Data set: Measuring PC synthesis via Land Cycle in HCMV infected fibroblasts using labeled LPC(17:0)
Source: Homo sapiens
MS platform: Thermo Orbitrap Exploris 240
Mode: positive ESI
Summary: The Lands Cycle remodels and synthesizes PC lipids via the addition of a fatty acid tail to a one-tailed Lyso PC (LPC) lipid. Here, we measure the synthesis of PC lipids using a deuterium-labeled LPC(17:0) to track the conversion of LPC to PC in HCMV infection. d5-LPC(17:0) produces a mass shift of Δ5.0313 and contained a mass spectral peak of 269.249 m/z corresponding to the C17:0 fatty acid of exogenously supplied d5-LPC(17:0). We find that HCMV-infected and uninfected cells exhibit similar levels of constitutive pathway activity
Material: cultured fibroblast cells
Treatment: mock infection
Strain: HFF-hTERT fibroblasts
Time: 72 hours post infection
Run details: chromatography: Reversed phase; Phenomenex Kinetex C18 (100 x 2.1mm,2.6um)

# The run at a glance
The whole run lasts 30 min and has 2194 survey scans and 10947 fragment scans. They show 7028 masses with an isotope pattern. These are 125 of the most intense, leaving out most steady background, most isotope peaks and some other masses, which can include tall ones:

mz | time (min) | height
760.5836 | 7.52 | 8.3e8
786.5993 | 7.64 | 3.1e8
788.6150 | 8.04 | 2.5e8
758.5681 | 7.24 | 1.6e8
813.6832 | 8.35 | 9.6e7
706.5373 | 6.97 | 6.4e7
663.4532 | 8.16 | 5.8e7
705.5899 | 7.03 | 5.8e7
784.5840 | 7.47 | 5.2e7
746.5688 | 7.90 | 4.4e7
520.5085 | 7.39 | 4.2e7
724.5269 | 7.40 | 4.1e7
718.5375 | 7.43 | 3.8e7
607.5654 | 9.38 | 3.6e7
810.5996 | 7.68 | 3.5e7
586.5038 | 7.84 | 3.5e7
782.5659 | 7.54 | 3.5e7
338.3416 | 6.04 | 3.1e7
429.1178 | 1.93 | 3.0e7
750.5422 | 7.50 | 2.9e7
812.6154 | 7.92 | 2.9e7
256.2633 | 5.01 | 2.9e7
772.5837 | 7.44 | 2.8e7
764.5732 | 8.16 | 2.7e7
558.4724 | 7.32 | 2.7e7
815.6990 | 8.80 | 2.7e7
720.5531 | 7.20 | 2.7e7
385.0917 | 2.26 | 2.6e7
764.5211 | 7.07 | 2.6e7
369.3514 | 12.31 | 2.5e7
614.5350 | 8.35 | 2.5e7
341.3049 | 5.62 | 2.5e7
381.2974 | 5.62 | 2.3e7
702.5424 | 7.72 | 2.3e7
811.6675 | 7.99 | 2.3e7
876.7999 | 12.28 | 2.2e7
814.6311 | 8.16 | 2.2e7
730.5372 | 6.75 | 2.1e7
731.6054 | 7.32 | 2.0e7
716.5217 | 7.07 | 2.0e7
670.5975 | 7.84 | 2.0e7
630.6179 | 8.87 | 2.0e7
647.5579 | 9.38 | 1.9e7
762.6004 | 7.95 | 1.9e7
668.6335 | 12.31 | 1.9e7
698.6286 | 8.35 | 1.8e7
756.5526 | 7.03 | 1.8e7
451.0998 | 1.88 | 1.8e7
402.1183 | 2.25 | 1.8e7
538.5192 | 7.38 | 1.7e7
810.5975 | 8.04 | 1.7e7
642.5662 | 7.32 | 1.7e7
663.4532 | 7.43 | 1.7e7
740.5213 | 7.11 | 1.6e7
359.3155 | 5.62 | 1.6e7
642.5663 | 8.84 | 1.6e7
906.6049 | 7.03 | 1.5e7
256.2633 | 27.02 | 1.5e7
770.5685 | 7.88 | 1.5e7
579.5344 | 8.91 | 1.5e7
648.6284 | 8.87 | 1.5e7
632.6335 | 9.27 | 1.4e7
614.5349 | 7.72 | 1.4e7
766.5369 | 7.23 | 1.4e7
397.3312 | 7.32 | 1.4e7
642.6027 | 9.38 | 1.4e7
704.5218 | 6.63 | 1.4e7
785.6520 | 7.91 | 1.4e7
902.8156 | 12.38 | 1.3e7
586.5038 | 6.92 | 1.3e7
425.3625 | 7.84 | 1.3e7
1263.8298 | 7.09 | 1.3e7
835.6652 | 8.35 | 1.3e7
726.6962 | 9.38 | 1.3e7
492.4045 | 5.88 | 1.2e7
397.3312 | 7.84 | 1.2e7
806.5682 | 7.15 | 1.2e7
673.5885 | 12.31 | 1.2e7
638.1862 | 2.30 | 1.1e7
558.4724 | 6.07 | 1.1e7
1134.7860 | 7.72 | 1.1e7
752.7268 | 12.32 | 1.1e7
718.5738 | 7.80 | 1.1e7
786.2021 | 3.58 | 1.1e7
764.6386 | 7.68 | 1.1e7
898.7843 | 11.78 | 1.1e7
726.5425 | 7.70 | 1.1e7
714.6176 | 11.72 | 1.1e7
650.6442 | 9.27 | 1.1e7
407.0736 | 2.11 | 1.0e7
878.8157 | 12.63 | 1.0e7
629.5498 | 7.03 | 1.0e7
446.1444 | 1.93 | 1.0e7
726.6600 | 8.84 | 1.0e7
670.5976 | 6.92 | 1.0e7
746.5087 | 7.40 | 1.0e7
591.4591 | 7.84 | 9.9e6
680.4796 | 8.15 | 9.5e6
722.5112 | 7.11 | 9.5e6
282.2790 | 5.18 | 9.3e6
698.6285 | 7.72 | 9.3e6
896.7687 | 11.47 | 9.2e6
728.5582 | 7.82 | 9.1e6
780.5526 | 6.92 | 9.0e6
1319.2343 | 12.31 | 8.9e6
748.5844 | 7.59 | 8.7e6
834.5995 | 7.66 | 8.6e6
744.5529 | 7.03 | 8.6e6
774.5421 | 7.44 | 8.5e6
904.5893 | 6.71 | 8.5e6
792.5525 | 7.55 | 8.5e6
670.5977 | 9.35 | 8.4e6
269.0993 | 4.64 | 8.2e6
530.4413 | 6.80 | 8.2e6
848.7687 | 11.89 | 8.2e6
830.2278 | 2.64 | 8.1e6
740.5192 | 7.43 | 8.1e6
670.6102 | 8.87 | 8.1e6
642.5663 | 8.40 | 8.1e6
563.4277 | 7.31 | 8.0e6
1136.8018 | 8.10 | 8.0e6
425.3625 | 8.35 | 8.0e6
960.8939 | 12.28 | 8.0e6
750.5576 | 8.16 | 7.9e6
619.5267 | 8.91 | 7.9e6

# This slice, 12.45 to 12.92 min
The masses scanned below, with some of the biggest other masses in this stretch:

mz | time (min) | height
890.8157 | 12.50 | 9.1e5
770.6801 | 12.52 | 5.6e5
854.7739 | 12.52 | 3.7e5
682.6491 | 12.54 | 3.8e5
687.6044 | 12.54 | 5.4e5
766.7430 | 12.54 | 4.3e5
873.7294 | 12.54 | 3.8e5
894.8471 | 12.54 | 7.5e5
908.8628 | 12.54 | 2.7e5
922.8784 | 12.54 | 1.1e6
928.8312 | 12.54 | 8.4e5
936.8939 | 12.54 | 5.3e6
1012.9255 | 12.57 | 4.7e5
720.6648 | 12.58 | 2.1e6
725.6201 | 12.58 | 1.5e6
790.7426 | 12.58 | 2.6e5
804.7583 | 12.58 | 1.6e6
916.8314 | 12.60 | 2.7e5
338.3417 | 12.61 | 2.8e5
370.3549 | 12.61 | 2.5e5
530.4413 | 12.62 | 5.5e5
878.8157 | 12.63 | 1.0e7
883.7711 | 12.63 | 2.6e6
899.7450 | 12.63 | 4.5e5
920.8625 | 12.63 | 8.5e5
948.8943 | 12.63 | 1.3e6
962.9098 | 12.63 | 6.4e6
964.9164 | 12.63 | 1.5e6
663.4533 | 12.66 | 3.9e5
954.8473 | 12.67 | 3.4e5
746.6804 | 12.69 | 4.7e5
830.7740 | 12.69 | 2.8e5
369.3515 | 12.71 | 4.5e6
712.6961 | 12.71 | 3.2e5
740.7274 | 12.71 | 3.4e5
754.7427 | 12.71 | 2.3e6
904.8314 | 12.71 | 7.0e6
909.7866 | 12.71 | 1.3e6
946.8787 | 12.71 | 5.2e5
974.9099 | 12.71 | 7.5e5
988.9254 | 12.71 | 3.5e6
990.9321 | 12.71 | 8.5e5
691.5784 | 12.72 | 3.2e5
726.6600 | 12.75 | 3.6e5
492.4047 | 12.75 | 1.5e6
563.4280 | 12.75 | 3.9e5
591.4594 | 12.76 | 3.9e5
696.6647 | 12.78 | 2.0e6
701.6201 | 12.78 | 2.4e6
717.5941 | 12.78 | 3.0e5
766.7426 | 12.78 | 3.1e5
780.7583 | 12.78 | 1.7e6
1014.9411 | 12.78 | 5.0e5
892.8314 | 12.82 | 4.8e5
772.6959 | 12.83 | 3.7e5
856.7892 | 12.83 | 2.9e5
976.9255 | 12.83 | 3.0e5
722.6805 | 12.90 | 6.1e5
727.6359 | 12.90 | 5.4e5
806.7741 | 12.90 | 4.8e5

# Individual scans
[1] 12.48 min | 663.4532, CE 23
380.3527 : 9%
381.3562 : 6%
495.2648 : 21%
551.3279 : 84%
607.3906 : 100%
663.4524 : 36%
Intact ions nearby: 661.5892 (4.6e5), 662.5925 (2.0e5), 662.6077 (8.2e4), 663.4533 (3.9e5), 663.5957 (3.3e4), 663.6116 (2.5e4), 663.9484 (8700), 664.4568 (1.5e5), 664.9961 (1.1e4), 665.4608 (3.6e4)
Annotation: Neutral losses: C4H8 to 607.3906. Fragments: 607.3906 C38H56O4P+, 551.3279 C34H48O4P+, 495.2648 C30H40O4P+. [M+H]+ of C42H63O4P, probably Tris(2,4-di-tert-butylphenyl)phosphate, CC(C)(C)c1ccc(OP(=O)(Oc2ccc(C(C)(C)C)cc2C(C)(C)C)Oc2ccc(C(C)(C)C)cc2C(C)(C)C)c(C(C)(C)C)c1. (p = 0.78). Likely class: Organic phosphoric acids and derivatives.
Ranked candidates for C42H63O4P [M+H]+:
  Tris(2,4-di-tert-butylphenyl)phosphate, CC(C)(C)c1ccc(OP(=O)(Oc2ccc(C(C)(C)C)cc2C(C)(C)C)Oc2ccc(C(C)(C)C)cc2C(C)(C)C)c(C(C)(C)C)c1 0.78
  other 0.22

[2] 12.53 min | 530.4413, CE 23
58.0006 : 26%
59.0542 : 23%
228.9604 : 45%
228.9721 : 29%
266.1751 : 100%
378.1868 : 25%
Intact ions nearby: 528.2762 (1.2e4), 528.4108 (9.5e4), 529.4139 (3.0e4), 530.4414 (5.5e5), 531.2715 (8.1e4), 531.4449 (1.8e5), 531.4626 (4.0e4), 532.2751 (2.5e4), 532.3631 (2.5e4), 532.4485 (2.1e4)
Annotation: Best ion formula, uncertain: C30H60NO6+. This scan alone may not settle the call. Some main peaks are unassigned, so the spectrum may be mixed.

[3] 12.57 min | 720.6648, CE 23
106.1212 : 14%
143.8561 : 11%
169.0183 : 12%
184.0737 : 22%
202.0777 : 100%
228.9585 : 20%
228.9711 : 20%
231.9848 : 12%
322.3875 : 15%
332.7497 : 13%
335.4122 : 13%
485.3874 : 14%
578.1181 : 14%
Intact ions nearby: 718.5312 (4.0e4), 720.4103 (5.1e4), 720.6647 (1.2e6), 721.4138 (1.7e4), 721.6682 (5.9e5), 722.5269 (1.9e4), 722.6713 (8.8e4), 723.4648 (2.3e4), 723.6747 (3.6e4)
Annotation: Best ion formula, uncertain: C49H86NO2+. This scan alone may not settle the call. Some main peaks are unassigned, so the spectrum may be mixed.

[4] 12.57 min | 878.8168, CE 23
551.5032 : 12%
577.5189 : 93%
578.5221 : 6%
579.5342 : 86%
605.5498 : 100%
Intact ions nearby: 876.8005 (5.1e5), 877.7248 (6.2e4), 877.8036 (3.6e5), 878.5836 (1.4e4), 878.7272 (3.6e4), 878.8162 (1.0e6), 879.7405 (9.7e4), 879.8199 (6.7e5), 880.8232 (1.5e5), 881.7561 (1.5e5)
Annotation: Fragments: 605.5498 C39H73O4+, 579.5342 C37H71O4+, 577.5189 C37H69O4+, 551.5032 C35H67O4+. Lipid: TG 52:1 (C55H104O6, [M+NH4]+).

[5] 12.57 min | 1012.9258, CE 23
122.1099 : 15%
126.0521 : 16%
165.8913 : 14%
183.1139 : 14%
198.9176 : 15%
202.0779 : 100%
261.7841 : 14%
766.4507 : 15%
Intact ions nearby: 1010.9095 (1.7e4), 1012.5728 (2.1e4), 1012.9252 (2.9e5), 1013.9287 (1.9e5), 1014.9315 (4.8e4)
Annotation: Ion C65H122NO6+, likely [M+NH4]+ of C65H118O6; structure open. (p = 0.74)

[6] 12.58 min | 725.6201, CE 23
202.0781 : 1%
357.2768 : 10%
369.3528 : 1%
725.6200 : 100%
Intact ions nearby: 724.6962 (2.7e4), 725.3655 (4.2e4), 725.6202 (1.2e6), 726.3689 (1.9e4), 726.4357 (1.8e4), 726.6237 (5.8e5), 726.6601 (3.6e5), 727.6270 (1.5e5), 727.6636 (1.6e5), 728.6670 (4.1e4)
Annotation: Tentatively the lipid CE 22:3 (C49H82O2, [M+Na]+). (p = 0.76)

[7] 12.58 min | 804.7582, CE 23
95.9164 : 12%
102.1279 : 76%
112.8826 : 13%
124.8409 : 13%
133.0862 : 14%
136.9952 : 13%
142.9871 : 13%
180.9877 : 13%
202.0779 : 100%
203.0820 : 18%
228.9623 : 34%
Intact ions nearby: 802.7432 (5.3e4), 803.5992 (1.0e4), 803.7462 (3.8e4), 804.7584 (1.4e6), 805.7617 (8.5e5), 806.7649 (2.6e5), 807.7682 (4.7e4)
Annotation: No formula scored well. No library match.

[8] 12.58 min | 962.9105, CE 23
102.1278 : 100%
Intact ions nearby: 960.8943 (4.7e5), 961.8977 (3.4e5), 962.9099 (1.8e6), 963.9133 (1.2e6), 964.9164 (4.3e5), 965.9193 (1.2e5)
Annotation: Best ion formula, uncertain: C61H120NO6+. (p = 0.81) Likely class: Glycerolipids.

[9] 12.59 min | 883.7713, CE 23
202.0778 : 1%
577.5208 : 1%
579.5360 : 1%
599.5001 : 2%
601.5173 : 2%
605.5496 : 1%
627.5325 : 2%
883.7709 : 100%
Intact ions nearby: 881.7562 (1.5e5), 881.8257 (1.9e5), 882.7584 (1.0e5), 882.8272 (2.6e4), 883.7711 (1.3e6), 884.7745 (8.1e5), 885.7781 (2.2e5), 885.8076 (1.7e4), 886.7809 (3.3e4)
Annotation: Appears at about the same time as scan 4, and together they fit one molecule, C55H104O6, as [M+NH4]+ there and [M+Na]+ here. That would make the ion C55H104NaO6+.

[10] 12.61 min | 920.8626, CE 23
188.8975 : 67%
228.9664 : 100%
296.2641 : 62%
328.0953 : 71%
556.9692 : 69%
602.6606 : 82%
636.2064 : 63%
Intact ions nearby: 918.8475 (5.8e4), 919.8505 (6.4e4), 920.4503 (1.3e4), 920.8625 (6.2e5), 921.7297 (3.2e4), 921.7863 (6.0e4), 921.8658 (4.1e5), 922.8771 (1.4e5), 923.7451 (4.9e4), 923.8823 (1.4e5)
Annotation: Best ion formula, uncertain: C58H114NO6+. Some main peaks are unassigned, so the spectrum may be mixed.

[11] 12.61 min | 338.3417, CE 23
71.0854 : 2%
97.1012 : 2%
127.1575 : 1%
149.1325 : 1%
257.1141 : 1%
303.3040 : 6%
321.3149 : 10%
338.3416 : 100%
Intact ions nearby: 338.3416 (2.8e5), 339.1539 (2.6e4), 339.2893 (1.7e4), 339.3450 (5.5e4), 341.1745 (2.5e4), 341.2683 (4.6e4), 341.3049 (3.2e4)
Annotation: The ion is C22H44NO+. (p = 1.00)

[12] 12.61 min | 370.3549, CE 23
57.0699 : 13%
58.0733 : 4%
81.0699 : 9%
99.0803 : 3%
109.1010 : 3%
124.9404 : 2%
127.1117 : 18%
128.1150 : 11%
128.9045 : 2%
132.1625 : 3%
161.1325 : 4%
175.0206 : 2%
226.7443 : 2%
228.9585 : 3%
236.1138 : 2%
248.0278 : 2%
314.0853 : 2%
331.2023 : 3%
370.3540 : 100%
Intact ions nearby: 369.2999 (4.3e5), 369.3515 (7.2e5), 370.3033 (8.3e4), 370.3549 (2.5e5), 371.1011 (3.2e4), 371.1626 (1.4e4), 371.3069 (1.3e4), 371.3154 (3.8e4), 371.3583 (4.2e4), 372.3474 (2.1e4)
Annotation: The ion is C27H45+. What was isolated is the M+1 isotope of that ion.

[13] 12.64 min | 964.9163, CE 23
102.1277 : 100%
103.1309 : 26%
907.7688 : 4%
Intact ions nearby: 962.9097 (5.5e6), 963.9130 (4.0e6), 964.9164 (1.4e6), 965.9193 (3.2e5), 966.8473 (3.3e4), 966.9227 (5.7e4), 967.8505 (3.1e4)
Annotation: Best ion formula, uncertain: C61H120NO6+. What was isolated is the M+2 isotope of that ion. (p = 0.79)

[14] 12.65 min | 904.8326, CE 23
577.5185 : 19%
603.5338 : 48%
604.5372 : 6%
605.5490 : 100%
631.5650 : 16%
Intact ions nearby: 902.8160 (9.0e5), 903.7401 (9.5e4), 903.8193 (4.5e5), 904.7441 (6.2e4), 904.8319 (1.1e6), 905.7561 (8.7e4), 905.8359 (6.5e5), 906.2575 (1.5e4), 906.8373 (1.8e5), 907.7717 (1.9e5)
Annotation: Assigned product ions: 605.5490 C39H73O4+, 603.5338 C39H71O4+, 577.5185 C37H69O4+. triacylglycerol; TG 54:2; C57H106O6; [M+NH4]+. Only the total of carbons and double bonds is known.

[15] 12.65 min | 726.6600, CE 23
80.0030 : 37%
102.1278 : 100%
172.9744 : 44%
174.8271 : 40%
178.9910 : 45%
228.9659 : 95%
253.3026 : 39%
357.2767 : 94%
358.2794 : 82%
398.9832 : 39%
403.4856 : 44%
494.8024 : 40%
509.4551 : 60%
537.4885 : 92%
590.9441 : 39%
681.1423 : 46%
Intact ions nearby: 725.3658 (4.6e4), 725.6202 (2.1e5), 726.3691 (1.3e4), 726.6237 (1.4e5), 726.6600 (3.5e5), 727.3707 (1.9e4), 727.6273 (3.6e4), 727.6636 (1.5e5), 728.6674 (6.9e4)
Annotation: Best ion formula, uncertain: C44H88NO6+.

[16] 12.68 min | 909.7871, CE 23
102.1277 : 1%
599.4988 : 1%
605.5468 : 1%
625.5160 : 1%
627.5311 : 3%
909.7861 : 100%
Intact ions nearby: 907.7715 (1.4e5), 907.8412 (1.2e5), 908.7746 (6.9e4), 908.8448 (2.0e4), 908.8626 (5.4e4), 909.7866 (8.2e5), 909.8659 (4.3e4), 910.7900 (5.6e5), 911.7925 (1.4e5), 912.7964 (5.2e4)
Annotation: Elutes with scan 14, and together they fit one molecule, C57H106O6, as [M+NH4]+ there and [M+Na]+ here. That would make the ion C57H106NaO6+.

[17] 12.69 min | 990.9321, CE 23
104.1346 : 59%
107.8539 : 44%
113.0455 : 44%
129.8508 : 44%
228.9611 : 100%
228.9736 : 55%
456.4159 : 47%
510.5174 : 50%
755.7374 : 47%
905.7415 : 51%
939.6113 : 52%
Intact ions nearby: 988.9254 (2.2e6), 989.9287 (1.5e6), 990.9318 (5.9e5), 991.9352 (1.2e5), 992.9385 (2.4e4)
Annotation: Best ion formula, uncertain: C63H122NO6+. What was isolated is the M+2 isotope of that ion.

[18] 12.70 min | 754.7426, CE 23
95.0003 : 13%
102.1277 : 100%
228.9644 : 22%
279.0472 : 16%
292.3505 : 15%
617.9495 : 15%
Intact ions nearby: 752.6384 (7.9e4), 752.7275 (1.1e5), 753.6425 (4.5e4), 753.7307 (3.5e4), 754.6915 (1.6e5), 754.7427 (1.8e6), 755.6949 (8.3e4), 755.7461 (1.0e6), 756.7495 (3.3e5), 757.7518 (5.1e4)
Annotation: Best ion formula, uncertain: C51H96NO2+. (p = 0.74)

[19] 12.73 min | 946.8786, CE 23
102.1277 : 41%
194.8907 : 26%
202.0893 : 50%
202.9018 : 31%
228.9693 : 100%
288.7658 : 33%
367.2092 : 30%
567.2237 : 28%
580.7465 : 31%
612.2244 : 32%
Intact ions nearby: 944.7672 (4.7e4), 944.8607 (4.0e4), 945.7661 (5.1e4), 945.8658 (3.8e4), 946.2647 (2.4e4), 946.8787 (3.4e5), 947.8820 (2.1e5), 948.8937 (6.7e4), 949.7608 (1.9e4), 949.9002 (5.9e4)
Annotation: Best ion formula, uncertain: C60H116NO6+. Some main peaks are unassigned, so the spectrum may be mixed.

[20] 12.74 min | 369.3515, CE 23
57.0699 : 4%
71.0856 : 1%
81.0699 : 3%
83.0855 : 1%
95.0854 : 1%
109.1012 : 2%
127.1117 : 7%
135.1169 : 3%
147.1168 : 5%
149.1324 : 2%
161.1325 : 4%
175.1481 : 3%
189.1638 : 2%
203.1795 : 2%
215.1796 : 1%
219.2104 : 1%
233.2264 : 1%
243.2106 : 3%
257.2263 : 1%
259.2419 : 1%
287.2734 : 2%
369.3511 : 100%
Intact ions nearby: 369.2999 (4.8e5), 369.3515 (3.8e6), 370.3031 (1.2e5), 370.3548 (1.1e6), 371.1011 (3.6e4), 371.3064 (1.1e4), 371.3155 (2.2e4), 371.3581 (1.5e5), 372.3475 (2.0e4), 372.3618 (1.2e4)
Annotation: The ion is C27H45+. (p = 1.00)

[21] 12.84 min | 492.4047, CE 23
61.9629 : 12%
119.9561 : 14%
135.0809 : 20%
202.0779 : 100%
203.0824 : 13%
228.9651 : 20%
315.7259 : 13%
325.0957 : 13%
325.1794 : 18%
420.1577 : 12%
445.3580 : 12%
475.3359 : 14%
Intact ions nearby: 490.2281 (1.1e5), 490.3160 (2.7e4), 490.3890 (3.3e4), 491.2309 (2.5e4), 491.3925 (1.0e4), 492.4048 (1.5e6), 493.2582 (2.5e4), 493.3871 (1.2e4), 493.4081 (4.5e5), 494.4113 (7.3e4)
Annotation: Best ion formula, uncertain: C30H54NO4+. This scan alone may not settle the call.

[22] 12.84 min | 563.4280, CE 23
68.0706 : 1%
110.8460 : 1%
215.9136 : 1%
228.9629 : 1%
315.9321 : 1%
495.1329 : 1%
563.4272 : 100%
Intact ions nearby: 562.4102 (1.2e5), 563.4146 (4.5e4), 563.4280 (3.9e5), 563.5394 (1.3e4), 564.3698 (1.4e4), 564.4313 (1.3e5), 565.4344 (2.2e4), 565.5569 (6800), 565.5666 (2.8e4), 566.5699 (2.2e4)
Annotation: The ion is C32H60NaO6+. Another ion of the same compound would help confirm this.

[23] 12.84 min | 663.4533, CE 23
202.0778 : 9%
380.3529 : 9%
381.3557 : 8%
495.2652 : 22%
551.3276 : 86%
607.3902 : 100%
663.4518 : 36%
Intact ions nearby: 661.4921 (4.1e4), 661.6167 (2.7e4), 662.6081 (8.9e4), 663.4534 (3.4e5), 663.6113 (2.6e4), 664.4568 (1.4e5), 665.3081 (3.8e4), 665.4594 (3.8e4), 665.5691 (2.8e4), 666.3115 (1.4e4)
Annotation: Neutral losses: C4H8 to 607.3902. [M+H]+ of C42H63O4P, probably Tris(2,4-di-tert-butylphenyl)phosphate, CC(C)(C)c1ccc(OP(=O)(Oc2ccc(C(C)(C)C)cc2C(C)(C)C)Oc2ccc(C(C)(C)C)cc2C(C)(C)C)c(C(C)(C)C)c1. (p = 0.78).
Ranked candidates for C42H63O4P [M+H]+:
  Tris(2,4-di-tert-butylphenyl)phosphate, CC(C)(C)c1ccc(OP(=O)(Oc2ccc(C(C)(C)C)cc2C(C)(C)C)Oc2ccc(C(C)(C)C)cc2C(C)(C)C)c(C(C)(C)C)c1 0.78
  other 0.22

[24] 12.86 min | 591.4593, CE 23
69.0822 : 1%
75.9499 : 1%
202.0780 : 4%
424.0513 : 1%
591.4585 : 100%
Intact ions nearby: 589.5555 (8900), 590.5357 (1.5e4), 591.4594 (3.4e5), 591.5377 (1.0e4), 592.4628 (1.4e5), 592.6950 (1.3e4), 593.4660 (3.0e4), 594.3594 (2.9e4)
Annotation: The ion is C34H64NaO6+. Another ion of the same compound would help confirm this.

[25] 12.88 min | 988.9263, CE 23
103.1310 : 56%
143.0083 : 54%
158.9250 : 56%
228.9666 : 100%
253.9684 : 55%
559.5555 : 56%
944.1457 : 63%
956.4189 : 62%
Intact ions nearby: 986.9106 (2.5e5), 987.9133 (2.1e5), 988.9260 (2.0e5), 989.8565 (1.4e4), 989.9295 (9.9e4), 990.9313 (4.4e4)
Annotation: Best ion formula, uncertain: C63H122NO6+. Some main peaks are unassigned, so the spectrum may be mixed.

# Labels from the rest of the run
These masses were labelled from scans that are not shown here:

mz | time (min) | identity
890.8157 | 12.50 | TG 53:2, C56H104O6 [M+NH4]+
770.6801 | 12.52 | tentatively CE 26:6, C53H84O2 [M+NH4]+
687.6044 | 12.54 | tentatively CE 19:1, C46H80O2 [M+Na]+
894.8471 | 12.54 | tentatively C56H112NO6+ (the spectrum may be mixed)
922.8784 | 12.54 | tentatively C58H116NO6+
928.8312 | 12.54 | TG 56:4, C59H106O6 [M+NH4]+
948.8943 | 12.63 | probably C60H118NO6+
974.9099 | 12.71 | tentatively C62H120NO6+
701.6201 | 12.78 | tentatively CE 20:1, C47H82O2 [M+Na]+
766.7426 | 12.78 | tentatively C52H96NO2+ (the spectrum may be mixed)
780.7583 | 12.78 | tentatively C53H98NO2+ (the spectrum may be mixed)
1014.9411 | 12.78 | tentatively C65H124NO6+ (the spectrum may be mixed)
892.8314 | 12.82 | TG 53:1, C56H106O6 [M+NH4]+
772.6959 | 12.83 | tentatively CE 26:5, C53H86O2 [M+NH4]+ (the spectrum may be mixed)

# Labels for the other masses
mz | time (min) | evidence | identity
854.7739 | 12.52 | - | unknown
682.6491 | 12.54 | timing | probably [M+NH4]+ of the molecule that gives 687.6044 (tentatively CE 19:1)
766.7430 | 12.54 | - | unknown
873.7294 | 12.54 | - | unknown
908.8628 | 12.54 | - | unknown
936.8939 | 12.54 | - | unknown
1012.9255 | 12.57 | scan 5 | probably C65H118O6 [M+NH4]+
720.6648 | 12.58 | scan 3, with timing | probably [M+NH4]+ of the molecule that gives 725.6201 (tentatively CE 22:3)
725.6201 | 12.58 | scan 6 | tentatively CE 22:3, C49H82O2 [M+Na]+
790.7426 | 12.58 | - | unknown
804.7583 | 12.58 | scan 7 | unknown
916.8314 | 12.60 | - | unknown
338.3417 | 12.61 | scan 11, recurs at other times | C22H44NO+ (perhaps background, or a peak's tail)
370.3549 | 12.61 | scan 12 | perhaps an isotope peak of C27H45+
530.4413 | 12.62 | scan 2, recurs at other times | tentatively C30H60NO6+ (the spectrum may be mixed) (perhaps background, or a peak's tail)
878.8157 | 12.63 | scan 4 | TG 52:1, C55H104O6 [M+NH4]+
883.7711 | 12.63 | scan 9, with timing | probably [M+Na]+ of the molecule that gives 878.8157 (TG 52:1)
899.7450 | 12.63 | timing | probably [M+K]+ of the molecule that gives 878.8157 (TG 52:1)
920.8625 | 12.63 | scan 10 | tentatively C58H114NO6+ (the spectrum may be mixed)
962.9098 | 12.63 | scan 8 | tentatively C61H120NO6+
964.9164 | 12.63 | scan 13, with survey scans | probably an isotope peak of 962.9098
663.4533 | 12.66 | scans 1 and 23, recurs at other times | likely Tris(2,4-di-tert-butylphenyl)phosphate, C42H63O4P [M+H]+, usually a lab contaminant (perhaps background, or a peak's tail)
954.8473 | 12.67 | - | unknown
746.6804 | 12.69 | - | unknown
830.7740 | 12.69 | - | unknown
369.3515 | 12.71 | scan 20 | C27H45+
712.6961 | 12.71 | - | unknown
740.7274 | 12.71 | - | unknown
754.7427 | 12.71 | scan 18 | tentatively C51H96NO2+
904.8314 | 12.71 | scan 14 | TG 54:2, C57H106O6 [M+NH4]+
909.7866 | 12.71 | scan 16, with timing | probably [M+Na]+ of the molecule that gives 904.8314 (TG 54:2)
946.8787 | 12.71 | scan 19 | tentatively C60H116NO6+ (the spectrum may be mixed)
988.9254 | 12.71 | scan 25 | tentatively C63H122NO6+ (the spectrum may be mixed)
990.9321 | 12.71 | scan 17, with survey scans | probably an isotope peak of 988.9254
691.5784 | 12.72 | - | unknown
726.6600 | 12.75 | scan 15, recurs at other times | tentatively C44H88NO6+ (perhaps background, or a peak's tail)
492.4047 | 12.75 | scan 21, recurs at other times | tentatively C30H54NO4+ (perhaps background, or a peak's tail)
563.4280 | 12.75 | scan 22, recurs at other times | probably C32H60NaO6+ (perhaps background, or a peak's tail)
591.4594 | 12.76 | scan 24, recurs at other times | probably C34H64NaO6+ (perhaps background, or a peak's tail)
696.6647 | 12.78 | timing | probably [M+NH4]+ of the molecule that gives 701.6201 (tentatively CE 20:1)
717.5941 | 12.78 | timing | probably [M+K]+ of the molecule that gives 701.6201 (tentatively CE 20:1)
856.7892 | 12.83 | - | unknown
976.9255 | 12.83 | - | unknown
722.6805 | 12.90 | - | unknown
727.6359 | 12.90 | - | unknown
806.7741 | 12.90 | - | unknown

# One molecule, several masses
- At 12.54 min, 2 masses probably come from one molecule, tentatively CE 19:1 (C46H80O2): 687.6044 [M+Na]+ and 682.6491 [M+NH4]+.
- At 12.58 min, 2 masses probably come from one molecule, tentatively CE 22:3 (C49H82O2): 725.6201 [M+Na]+ and 720.6648 [M+NH4]+.
- At 12.63 min, 3 masses probably come from one molecule, TG 52:1 (C55H104O6): 878.8157 [M+NH4]+, 883.7711 [M+Na]+ and 899.7450 [M+K]+.
- At 12.71 min, 2 masses probably come from one molecule, TG 54:2 (C57H106O6): 904.8314 [M+NH4]+ and 909.7866 [M+Na]+.
- At 12.78 min, 3 masses probably come from one molecule, tentatively CE 20:1 (C47H82O2): 701.6201 [M+Na]+, 696.6647 [M+NH4]+ and 717.5941 [M+K]+.